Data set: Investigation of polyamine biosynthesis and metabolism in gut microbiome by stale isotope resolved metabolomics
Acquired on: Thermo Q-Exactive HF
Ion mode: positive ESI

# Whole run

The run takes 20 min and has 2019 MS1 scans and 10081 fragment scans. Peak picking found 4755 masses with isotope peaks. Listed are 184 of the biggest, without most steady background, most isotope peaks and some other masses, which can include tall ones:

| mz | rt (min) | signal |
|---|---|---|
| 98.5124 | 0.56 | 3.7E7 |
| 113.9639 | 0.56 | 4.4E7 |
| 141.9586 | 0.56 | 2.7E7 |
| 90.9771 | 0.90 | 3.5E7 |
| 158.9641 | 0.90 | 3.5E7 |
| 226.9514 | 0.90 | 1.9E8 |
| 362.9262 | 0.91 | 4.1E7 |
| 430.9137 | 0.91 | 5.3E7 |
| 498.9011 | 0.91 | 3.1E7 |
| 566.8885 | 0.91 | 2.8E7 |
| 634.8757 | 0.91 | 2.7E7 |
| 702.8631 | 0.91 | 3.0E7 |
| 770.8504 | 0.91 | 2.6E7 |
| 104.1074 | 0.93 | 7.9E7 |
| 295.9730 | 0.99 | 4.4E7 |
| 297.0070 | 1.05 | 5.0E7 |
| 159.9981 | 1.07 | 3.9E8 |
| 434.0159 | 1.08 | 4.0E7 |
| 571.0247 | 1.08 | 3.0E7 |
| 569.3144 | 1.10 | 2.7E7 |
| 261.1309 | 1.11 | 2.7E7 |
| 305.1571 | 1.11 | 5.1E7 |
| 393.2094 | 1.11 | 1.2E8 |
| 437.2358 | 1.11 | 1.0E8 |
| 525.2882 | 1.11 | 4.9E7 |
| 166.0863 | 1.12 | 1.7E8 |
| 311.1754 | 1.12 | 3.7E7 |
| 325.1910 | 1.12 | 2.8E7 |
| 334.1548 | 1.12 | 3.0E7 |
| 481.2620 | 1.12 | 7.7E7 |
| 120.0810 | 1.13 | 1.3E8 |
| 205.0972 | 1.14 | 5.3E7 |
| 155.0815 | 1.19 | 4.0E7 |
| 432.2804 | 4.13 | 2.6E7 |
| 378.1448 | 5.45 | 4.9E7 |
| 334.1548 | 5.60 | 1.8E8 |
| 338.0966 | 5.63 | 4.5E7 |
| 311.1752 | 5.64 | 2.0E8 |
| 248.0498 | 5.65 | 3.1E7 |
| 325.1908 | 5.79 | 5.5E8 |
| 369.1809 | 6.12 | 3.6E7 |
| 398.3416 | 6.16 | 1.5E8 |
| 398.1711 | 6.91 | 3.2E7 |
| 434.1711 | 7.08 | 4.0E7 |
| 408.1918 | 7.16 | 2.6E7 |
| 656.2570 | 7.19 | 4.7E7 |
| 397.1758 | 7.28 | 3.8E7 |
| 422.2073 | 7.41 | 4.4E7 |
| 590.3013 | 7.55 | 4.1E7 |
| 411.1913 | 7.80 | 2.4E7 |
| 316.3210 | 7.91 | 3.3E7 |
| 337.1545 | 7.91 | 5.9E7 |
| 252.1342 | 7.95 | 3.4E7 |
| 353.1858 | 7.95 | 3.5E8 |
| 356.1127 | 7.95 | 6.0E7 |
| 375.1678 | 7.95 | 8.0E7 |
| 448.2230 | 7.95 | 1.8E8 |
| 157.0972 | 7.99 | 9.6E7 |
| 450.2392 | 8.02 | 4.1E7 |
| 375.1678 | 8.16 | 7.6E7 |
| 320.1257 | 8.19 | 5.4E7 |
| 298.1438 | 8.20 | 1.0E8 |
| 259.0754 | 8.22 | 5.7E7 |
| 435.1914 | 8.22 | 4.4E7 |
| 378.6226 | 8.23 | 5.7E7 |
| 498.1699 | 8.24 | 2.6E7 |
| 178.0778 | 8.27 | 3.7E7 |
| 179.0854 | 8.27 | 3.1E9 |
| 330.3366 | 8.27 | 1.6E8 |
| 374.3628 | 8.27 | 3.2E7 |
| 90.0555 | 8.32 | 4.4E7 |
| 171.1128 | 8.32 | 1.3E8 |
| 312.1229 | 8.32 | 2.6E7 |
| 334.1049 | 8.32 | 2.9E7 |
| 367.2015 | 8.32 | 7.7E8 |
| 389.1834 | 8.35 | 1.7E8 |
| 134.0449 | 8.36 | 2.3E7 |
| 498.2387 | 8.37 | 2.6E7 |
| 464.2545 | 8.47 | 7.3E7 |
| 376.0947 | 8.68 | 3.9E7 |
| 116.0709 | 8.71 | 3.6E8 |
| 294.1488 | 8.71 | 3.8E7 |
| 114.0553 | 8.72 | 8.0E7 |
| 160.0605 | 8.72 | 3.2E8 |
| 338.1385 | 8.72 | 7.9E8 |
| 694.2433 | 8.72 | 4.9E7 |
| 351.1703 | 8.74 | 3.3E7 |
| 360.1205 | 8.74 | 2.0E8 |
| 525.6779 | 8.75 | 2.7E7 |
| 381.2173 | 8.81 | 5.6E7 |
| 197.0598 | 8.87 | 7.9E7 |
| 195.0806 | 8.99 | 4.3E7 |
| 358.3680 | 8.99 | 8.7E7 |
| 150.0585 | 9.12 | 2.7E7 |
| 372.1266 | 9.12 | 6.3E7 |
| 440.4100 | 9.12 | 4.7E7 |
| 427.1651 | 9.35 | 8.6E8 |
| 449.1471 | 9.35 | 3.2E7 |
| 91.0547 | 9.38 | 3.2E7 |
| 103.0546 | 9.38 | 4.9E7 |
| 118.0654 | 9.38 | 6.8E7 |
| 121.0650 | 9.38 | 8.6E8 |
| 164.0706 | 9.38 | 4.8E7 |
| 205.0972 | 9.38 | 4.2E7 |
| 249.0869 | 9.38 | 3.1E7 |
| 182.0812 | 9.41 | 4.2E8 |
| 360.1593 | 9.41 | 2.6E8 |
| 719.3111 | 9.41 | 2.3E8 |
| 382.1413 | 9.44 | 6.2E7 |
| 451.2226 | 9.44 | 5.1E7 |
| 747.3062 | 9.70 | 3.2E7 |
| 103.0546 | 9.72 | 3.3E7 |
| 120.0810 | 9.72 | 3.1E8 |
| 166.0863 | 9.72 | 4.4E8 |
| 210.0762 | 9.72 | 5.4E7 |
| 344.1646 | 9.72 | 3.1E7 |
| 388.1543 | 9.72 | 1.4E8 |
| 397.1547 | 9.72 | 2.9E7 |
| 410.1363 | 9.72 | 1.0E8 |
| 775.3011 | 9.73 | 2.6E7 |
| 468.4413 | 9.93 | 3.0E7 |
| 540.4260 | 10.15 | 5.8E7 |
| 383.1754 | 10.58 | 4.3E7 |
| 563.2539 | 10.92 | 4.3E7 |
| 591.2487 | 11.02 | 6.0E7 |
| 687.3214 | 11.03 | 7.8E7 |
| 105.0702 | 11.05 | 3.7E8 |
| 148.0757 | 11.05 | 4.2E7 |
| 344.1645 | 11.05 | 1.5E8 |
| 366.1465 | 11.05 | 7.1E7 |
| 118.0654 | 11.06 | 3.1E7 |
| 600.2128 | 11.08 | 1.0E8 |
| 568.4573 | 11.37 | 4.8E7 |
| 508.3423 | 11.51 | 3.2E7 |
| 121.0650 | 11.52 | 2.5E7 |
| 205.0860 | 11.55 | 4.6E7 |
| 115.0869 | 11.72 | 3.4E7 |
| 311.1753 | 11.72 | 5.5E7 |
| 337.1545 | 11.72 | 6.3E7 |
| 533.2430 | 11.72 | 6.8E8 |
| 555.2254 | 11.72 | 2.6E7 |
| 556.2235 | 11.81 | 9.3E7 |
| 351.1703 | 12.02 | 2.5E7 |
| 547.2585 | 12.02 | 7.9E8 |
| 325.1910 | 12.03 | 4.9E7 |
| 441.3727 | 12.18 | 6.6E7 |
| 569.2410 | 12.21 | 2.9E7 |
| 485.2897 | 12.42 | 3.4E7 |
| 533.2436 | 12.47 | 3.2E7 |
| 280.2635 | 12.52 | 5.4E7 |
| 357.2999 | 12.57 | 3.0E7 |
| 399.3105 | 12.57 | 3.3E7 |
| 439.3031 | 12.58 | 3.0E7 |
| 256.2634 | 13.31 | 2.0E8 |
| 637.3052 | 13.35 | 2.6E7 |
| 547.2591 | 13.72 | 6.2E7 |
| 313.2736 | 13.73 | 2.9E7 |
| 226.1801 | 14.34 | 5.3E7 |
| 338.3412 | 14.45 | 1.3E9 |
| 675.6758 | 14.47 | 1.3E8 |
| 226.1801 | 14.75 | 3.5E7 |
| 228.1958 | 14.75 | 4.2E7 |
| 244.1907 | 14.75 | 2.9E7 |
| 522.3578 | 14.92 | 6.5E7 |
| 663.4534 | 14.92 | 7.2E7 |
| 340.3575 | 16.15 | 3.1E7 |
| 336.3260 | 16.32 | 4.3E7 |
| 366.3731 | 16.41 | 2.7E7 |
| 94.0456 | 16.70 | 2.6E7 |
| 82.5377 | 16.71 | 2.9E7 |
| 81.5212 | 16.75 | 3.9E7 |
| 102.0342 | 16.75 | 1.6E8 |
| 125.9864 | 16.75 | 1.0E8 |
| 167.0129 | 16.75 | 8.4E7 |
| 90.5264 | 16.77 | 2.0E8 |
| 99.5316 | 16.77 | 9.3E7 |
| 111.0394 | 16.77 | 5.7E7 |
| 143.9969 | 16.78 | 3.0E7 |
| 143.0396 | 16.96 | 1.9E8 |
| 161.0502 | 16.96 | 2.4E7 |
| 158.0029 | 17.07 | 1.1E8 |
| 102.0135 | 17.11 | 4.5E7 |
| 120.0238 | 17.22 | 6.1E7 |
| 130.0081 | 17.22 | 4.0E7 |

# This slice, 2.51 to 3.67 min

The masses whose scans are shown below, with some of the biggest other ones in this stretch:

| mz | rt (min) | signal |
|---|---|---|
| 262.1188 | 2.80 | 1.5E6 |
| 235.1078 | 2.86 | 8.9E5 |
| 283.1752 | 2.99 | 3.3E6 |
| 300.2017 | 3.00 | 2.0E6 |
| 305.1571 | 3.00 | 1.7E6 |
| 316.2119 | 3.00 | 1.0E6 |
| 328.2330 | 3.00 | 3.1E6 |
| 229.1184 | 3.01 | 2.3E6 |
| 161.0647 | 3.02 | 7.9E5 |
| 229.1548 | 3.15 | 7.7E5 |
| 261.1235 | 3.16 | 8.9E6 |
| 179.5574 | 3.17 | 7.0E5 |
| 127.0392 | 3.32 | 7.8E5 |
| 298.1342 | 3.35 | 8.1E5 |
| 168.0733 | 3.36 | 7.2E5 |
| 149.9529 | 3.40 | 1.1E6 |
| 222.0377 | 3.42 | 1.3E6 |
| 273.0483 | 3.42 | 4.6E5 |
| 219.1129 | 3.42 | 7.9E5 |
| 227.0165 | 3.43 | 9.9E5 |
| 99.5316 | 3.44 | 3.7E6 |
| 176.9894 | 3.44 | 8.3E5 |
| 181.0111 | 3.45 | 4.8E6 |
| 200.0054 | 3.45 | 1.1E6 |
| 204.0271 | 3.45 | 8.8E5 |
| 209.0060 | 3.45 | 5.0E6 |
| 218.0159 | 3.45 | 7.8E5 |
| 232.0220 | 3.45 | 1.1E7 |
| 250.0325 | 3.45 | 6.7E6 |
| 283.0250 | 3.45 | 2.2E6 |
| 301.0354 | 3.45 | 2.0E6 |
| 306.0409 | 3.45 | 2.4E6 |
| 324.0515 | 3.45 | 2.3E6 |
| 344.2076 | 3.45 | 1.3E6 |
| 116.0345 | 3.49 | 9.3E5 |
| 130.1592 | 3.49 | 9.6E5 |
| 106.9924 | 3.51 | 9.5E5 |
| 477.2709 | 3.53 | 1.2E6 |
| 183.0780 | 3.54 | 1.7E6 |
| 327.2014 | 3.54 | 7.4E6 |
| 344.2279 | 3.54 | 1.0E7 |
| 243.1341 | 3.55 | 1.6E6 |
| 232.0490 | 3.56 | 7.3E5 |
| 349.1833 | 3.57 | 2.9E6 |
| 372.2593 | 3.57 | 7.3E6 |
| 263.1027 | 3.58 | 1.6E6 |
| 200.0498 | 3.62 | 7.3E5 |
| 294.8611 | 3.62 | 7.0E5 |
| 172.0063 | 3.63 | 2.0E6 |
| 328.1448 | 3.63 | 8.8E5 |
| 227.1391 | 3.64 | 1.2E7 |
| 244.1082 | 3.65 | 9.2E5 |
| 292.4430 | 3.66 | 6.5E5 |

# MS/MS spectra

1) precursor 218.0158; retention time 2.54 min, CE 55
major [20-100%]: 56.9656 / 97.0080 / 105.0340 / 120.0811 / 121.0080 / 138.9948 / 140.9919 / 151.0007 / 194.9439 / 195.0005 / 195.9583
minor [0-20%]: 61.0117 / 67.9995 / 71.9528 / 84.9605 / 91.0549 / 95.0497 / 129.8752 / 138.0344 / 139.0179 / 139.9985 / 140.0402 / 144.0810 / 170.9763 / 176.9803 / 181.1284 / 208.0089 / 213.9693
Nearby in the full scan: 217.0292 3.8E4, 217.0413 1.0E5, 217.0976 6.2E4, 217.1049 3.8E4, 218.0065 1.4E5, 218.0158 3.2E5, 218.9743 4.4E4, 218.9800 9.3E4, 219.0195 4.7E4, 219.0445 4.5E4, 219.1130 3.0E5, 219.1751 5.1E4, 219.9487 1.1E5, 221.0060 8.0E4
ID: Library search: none. No formula scored well.

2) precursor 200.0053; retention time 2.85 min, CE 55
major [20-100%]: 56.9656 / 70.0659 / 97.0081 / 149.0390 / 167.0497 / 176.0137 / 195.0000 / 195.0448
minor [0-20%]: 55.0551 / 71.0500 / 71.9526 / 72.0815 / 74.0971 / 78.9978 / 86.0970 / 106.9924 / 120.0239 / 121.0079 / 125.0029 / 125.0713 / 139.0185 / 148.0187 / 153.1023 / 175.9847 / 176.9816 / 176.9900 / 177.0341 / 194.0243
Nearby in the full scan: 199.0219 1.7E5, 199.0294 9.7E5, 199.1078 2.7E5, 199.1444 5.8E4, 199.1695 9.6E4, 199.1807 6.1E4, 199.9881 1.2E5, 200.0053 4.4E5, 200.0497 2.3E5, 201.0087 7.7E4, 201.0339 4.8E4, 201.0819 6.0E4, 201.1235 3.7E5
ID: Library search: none. No formula scored well. The spectrum may be mixed.

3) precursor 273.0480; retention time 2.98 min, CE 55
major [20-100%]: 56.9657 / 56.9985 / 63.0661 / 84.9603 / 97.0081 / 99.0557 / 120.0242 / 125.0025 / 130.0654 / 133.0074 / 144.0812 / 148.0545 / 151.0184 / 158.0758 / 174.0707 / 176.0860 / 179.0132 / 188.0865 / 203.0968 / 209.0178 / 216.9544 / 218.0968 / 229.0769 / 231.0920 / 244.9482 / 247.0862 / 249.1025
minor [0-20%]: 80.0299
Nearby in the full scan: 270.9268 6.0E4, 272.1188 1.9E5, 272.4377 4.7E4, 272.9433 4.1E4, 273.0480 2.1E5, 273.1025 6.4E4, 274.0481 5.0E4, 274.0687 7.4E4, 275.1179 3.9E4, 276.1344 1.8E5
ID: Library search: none. No formula scored well. Small ions: 99.0557 C4H7N2O+.

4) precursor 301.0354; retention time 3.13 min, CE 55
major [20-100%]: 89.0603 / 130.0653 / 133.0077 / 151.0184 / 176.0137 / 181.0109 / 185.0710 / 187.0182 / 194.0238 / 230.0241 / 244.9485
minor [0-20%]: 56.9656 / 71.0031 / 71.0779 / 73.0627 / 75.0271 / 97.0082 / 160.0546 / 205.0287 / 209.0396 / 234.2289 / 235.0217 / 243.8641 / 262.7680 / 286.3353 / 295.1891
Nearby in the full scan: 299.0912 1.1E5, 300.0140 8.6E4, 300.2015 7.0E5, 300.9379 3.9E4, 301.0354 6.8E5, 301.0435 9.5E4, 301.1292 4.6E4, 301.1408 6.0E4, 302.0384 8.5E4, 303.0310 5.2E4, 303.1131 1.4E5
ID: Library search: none. No formula scored well. Small ions: 89.0603 C4H9O2+. Commonly read as 89.0603 (polyethylene glycol unit), though other structures fit.

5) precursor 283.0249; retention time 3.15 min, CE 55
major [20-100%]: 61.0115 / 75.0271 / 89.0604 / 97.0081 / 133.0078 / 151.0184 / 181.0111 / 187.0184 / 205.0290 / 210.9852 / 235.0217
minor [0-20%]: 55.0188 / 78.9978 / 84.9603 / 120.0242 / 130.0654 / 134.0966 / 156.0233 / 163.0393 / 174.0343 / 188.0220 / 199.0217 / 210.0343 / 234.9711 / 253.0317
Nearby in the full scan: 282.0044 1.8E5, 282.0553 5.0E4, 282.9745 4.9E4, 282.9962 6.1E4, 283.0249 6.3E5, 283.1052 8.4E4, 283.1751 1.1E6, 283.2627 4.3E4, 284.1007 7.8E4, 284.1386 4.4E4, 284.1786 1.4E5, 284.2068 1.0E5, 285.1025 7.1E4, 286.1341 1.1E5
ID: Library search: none. No formula scored well. Small ions: 89.0604 C4H9O2+. Commonly read as 89.0604 (polyethylene glycol unit), though other structures fit. The spectrum may be mixed.

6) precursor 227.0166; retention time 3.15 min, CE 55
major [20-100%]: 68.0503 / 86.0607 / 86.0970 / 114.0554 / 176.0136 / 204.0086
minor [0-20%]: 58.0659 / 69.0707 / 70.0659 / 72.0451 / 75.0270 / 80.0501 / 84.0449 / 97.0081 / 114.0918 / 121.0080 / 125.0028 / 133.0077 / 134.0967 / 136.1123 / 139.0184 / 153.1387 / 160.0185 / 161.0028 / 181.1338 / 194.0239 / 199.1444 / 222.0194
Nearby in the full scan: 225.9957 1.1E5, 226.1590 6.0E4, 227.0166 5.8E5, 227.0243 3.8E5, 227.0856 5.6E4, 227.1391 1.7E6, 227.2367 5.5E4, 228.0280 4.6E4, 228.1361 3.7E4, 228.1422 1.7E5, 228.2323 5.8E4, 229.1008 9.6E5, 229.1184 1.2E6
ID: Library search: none. No formula scored well. The spectrum may be mixed.

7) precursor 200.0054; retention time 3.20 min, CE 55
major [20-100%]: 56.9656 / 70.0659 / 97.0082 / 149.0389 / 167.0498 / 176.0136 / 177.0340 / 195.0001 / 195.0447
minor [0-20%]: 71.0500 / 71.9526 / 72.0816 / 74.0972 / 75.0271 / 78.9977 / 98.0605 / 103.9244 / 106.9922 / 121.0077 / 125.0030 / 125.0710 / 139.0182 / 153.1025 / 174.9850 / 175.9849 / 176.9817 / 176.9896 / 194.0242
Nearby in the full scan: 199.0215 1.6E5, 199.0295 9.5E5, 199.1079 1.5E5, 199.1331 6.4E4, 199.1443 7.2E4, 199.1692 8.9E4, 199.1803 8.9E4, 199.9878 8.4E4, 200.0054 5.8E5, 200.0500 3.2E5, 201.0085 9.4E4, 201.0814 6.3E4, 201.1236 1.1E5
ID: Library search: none. No formula scored well.

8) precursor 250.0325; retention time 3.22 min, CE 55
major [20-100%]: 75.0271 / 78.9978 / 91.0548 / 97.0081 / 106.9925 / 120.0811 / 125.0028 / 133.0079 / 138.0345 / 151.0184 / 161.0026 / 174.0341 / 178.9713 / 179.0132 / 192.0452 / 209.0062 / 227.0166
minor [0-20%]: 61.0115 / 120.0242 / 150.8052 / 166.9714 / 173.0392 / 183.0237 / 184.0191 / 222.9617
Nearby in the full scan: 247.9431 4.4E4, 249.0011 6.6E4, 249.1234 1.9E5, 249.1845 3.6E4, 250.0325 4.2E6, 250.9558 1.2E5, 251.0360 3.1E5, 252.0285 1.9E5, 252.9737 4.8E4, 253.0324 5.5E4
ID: Reads as inorganic or metal-containing ion. This scan alone may not settle the call. Confidence 0.78.

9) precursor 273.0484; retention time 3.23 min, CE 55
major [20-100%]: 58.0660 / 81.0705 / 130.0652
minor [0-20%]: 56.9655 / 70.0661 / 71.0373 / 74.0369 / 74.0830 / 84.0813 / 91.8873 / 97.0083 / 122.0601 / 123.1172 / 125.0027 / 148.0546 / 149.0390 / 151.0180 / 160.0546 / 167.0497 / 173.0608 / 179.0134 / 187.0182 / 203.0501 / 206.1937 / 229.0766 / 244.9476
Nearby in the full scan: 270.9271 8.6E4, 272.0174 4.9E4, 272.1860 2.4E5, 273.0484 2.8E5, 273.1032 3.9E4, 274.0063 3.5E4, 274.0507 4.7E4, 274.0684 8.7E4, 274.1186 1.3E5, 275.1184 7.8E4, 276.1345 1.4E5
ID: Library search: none. No formula scored well. Small ions: 122.0601 C7H8NO+.

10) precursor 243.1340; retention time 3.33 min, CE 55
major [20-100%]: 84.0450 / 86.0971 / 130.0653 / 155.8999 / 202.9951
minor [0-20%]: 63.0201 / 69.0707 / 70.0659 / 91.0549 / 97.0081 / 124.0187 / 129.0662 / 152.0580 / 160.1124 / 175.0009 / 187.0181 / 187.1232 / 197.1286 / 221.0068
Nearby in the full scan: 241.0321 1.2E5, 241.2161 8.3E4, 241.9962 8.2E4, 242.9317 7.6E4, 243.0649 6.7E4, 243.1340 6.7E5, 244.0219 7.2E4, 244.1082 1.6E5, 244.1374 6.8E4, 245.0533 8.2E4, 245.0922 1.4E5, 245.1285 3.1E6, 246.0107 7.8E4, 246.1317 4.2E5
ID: Composition C11H19N2O4+; not identified further. Confidence 1.00. Class: Carboxylic acids and derivatives.
Fragment ions: 197.1286 C10H17N2O2+; 130.0653 C9H8N+; 129.0662 C5H9N2O2+; 91.0549 C7H7+; 86.0971 C5H12N+; 84.0450 C4H6NO+; 70.0659 C4H8N+; 69.0707 C5H9+

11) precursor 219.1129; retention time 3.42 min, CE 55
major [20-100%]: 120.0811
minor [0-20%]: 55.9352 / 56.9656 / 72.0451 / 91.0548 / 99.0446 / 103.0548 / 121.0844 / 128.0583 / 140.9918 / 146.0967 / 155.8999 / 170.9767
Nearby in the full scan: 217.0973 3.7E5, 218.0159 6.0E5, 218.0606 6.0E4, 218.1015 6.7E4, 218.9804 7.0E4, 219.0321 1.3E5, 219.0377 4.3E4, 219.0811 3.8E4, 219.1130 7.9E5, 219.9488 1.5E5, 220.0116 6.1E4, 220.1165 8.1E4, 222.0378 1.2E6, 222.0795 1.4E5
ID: C12H15N2O2+; most likely C12H14N2O2 as [M+H]+. No structure assigned. Confidence 0.95. Class: Carboxylic acids and derivatives.
Fragment ions: 146.0967 C10H12N+; 120.0811 C8H10N+; 103.0548 C8H7+; 99.0446 C5H7O2+; 91.0548 C7H7+; 72.0451 C3H6NO+
Candidates for C12H14N2O2 [M+H]+, with the chance of each: Cyclo(L-Phe-Ala), CC1NC(=O)C(Cc2ccccc2)NC1=O: 0.45; something else: 0.55

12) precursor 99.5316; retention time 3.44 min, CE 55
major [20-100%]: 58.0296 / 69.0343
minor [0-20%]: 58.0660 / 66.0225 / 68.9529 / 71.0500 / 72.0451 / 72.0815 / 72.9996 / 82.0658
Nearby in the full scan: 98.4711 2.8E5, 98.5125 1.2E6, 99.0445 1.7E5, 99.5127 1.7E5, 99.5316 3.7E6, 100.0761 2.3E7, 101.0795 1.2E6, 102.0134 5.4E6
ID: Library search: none. No formula scored well. The spectrum may be mixed.

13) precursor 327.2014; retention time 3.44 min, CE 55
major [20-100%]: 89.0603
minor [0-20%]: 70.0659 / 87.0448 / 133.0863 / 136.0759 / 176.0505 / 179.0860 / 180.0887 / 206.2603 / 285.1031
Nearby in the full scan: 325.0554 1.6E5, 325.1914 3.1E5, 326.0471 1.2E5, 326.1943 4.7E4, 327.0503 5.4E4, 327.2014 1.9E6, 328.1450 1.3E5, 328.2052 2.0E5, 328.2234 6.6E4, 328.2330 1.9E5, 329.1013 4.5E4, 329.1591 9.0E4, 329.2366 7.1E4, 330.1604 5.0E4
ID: [M+H]+ of C14H30O8; best candidate, uncertain: heptaethylene glycol, OCCOCCOCCOCCOCCOCCOCCO. Confidence 0.58. Class: Organooxygen compounds.
Fragment ions: 133.0863 C6H13O3+; 89.0603 C4H9O2+; 87.0448 C4H7O2+
Candidates for C14H30O8 [M+H]+, with the chance of each: heptaethylene glycol, OCCOCCOCCOCCOCCOCCOCCO: 0.58; something else: 0.42

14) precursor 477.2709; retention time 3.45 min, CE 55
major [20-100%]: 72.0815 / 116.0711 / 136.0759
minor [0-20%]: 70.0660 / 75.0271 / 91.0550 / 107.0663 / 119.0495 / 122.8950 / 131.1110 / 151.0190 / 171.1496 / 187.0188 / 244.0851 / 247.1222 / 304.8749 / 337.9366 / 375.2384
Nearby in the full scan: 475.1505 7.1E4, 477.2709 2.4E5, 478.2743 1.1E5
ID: C24H37N4O6+; most likely C24H36N4O6 as [M+H]+. No structure assigned. Confidence 0.97.
Fragment ions: 171.1496 C9H19N2O+; 136.0759 C8H10NO+; 119.0495 C8H7O+; 116.0711 C5H10NO2+; 91.0550 C7H7+; 72.0815 C4H10N+; 70.0660 C4H8N+
Candidates for C24H36N4O6 [M+H]+, with the chance of each: CC(C)C(N)C(=O)NC(C(=O)NC(Cc1ccc(O)cc1)C(=O)N1CCCC1C(=O)O)C(C)C (in silico): 0.12; something else: 0.88

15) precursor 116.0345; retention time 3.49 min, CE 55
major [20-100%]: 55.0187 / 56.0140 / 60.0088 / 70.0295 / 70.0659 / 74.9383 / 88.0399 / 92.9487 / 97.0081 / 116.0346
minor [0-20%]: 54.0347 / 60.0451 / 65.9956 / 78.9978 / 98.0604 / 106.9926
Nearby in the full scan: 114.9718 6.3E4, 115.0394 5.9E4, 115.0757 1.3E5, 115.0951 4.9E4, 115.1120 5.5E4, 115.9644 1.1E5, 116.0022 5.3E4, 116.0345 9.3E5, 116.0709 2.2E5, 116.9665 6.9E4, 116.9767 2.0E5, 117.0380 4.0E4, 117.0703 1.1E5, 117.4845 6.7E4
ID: C4H6NO3+; most likely C4H5NO3 as [M+H]+. No structure assigned. Confidence 0.83.
Fragment ions: 116.0346 C4H6NO3+ (precursor); 88.0399 C3H6NO2+; 70.0295 C3H4NO+; 60.0451 C2H6NO+; 60.0088 CH2NO2+; 56.0140 C2H2NO+; 55.0187 C3H3O+; 54.0347 C3H4N+
Candidates for C4H5NO3 [M+H]+, with the chance of each: N-Hydroxysuccinimide, O=C1CCC(=O)N1O: 0.27; something else: 0.73

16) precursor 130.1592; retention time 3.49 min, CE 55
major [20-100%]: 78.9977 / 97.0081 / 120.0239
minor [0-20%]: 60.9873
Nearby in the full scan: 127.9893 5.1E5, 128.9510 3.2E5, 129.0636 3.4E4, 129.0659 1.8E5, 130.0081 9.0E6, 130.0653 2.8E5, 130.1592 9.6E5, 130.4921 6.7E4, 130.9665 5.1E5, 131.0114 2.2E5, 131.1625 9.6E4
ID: Best ion formula, uncertain: C8H20N+. Much of the strong signal is not assigned to this ion. The spectrum may be mixed.

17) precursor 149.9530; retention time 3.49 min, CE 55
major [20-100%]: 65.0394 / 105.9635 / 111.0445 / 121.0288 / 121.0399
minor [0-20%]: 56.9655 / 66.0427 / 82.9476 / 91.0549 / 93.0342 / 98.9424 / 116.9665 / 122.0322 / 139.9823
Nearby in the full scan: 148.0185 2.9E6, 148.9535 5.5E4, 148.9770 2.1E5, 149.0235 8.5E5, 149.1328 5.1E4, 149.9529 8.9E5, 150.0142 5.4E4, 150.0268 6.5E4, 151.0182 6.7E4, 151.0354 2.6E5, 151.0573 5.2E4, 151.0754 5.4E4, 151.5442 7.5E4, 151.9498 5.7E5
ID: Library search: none. No formula scored well. Losses from the precursor: CO2 to 105.9635.

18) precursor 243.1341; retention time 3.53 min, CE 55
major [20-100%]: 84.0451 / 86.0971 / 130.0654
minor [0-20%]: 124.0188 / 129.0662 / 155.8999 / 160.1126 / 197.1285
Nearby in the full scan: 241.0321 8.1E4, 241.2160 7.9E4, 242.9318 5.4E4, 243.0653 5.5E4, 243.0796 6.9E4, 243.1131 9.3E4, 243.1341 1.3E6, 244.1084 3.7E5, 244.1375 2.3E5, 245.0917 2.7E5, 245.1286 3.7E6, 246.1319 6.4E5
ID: Composition C11H19N2O4+; not identified further. Confidence 1.00. Class: Carboxylic acids and derivatives.
Fragment ions: 197.1285 C10H17N2O2+; 130.0654 C9H8N+; 129.0662 C5H9N2O2+; 86.0971 C5H12N+; 84.0451 C4H6NO+

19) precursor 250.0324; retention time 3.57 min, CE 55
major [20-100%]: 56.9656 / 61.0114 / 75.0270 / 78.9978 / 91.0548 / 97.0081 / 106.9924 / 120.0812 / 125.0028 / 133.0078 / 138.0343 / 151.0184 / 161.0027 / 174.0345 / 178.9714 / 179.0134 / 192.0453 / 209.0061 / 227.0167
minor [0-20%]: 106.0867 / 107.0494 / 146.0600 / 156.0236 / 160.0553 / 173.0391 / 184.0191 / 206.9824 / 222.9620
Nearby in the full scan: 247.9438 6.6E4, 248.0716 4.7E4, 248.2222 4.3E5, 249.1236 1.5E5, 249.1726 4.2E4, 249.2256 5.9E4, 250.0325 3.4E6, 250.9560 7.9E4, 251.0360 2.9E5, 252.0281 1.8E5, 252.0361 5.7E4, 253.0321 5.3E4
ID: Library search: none. No formula scored well.

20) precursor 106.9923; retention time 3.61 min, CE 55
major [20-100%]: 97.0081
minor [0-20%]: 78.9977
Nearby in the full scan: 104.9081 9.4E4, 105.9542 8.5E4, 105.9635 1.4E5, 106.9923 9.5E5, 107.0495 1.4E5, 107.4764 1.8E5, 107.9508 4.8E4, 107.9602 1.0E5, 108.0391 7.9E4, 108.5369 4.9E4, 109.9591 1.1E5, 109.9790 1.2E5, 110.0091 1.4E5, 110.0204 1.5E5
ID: Likely aluminium adduct ion: AlCH4O4+. Confidence 0.80.

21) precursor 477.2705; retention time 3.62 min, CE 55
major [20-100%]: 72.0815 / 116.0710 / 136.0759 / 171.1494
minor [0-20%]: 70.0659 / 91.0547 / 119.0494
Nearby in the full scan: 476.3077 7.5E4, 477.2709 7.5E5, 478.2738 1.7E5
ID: C24H37N4O6+; most likely C24H36N4O6 as [M+H]+. No structure assigned. Confidence 0.99.
Fragment ions: 171.1494 C9H19N2O+; 136.0759 C8H10NO+; 119.0494 C8H7O+; 116.0710 C5H10NO2+; 91.0547 C7H7+; 72.0815 C4H10N+; 70.0659 C4H8N+
Candidates for C24H36N4O6 [M+H]+, with the chance of each: CC(C)C(N)C(=O)NC(C(=O)NC(Cc1ccc(O)cc1)C(=O)N1CCCC1C(=O)O)C(C)C (in silico): 0.12; something else: 0.88

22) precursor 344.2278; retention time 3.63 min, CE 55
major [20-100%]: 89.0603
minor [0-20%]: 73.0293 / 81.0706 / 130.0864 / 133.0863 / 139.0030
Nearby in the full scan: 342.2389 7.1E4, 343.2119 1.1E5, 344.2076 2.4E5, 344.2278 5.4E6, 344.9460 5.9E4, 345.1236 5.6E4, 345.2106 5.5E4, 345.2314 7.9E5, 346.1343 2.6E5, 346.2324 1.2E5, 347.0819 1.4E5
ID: Comes out with scan 13, and the two masses fit one molecule, C14H30O8, as [M+H]+ there and [M+NH4]+ here. Best structure, with high confidence: heptaethylene glycol, OCCOCCOCCOCCOCCOCCOCCO (C14H30O8, [M+NH4]+). Confidence 0.95. Class: Organooxygen compounds.
Fragment ions: 133.0863 C6H13O3+; 89.0603 C4H9O2+; 81.0706 C6H9+; 73.0293 C3H5O2+
Candidates for C14H30O8 [M+NH4]+, with the chance of each: heptaethylene glycol, OCCOCCOCCOCCOCCOCCOCCO: 0.95; something else: 0.05

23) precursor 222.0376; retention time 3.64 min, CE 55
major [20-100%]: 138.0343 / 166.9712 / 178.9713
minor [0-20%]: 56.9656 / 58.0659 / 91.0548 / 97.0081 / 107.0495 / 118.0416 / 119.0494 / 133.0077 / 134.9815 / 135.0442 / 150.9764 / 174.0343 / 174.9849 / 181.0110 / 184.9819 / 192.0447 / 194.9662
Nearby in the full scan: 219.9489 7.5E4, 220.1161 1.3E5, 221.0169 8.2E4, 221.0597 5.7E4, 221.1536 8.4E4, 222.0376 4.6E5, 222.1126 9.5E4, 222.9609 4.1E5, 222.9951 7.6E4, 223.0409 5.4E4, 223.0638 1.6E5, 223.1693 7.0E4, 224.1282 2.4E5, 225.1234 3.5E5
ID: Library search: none. No formula scored well. Losses from the precursor: CH4S to 174.0343.

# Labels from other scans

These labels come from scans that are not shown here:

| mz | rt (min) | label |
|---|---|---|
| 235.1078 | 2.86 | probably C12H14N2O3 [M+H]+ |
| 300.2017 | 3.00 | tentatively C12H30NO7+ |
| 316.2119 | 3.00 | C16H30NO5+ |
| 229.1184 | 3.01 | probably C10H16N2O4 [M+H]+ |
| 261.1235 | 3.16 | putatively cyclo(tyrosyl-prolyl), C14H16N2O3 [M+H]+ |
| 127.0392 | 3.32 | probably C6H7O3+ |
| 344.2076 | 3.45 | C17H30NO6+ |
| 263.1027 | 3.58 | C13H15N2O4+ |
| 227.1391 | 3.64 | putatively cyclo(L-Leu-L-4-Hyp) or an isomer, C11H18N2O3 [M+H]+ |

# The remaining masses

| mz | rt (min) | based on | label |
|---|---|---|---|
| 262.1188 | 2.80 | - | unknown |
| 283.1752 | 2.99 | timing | probably [M+H]+ of the molecule that gives 300.2017 (tentatively C12H26O7) |
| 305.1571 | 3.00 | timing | probably [M+Na]+ of the molecule that gives 300.2017 (tentatively C12H26O7) |
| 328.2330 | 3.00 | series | probably an ethoxylated polymer, in a series with steps of C2H4O |
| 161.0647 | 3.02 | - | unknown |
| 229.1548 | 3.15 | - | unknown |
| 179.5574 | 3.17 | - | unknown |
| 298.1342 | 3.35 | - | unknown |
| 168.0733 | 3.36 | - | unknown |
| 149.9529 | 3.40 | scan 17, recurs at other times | unknown (perhaps background, or a peak's tail) |
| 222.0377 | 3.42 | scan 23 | unknown |
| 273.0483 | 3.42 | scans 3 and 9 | unknown |
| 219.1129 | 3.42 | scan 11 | probably C12H14N2O2 [M+H]+ |
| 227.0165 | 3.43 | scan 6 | unknown |
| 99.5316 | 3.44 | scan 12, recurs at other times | unknown (perhaps background, or a peak's tail) |
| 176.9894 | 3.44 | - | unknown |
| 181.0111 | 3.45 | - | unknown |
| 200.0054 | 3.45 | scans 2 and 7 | unknown |
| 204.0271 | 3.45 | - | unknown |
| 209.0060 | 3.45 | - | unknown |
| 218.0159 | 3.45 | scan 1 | unknown |
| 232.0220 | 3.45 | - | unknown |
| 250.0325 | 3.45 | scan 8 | probably an inorganic or metal-containing ion |
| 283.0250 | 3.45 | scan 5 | unknown |
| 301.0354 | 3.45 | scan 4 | unknown |
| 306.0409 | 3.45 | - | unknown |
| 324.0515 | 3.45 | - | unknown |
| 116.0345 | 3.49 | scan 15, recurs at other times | probably C4H5NO3 [M+H]+ (perhaps background, or a peak's tail) |
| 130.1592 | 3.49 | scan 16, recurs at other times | tentatively C8H20N+ (the spectrum may be mixed) (perhaps background, or a peak's tail) |
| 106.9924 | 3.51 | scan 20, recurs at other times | probably an aluminium adduct ion (perhaps background, or a peak's tail) |
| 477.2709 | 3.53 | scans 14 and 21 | probably C24H36N4O6 [M+H]+ |
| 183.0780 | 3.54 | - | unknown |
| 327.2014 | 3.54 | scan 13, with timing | probably [M+H]+ of the molecule that gives 344.2279 (heptaethylene glycol), usually a lab contaminant |
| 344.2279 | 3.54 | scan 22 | heptaethylene glycol, C14H30O8 [M+NH4]+, usually a lab contaminant |
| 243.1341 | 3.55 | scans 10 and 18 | C11H19N2O4+ |
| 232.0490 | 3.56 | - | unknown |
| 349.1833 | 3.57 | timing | probably [M+Na]+ of the molecule that gives 344.2279 (heptaethylene glycol), usually a lab contaminant |
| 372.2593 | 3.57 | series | probably an ethoxylated polymer, in a series with steps of C2H4O |
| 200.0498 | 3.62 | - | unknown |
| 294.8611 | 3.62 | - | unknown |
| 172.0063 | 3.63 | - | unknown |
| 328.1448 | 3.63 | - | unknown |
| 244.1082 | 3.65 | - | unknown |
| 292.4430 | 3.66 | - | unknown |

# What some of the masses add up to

- At 3.00 min, 3 masses probably come from one molecule, C12H26O7: 300.2017 [M+NH4]+, 283.1752 [M+H]+ and 305.1571 [M+Na]+.
- At 3.54 min, 3 masses probably come from one molecule, heptaethylene glycol (C14H30O8), usually a lab contaminant: 344.2279 [M+NH4]+, 327.2014 [M+H]+ and 349.1833 [M+Na]+.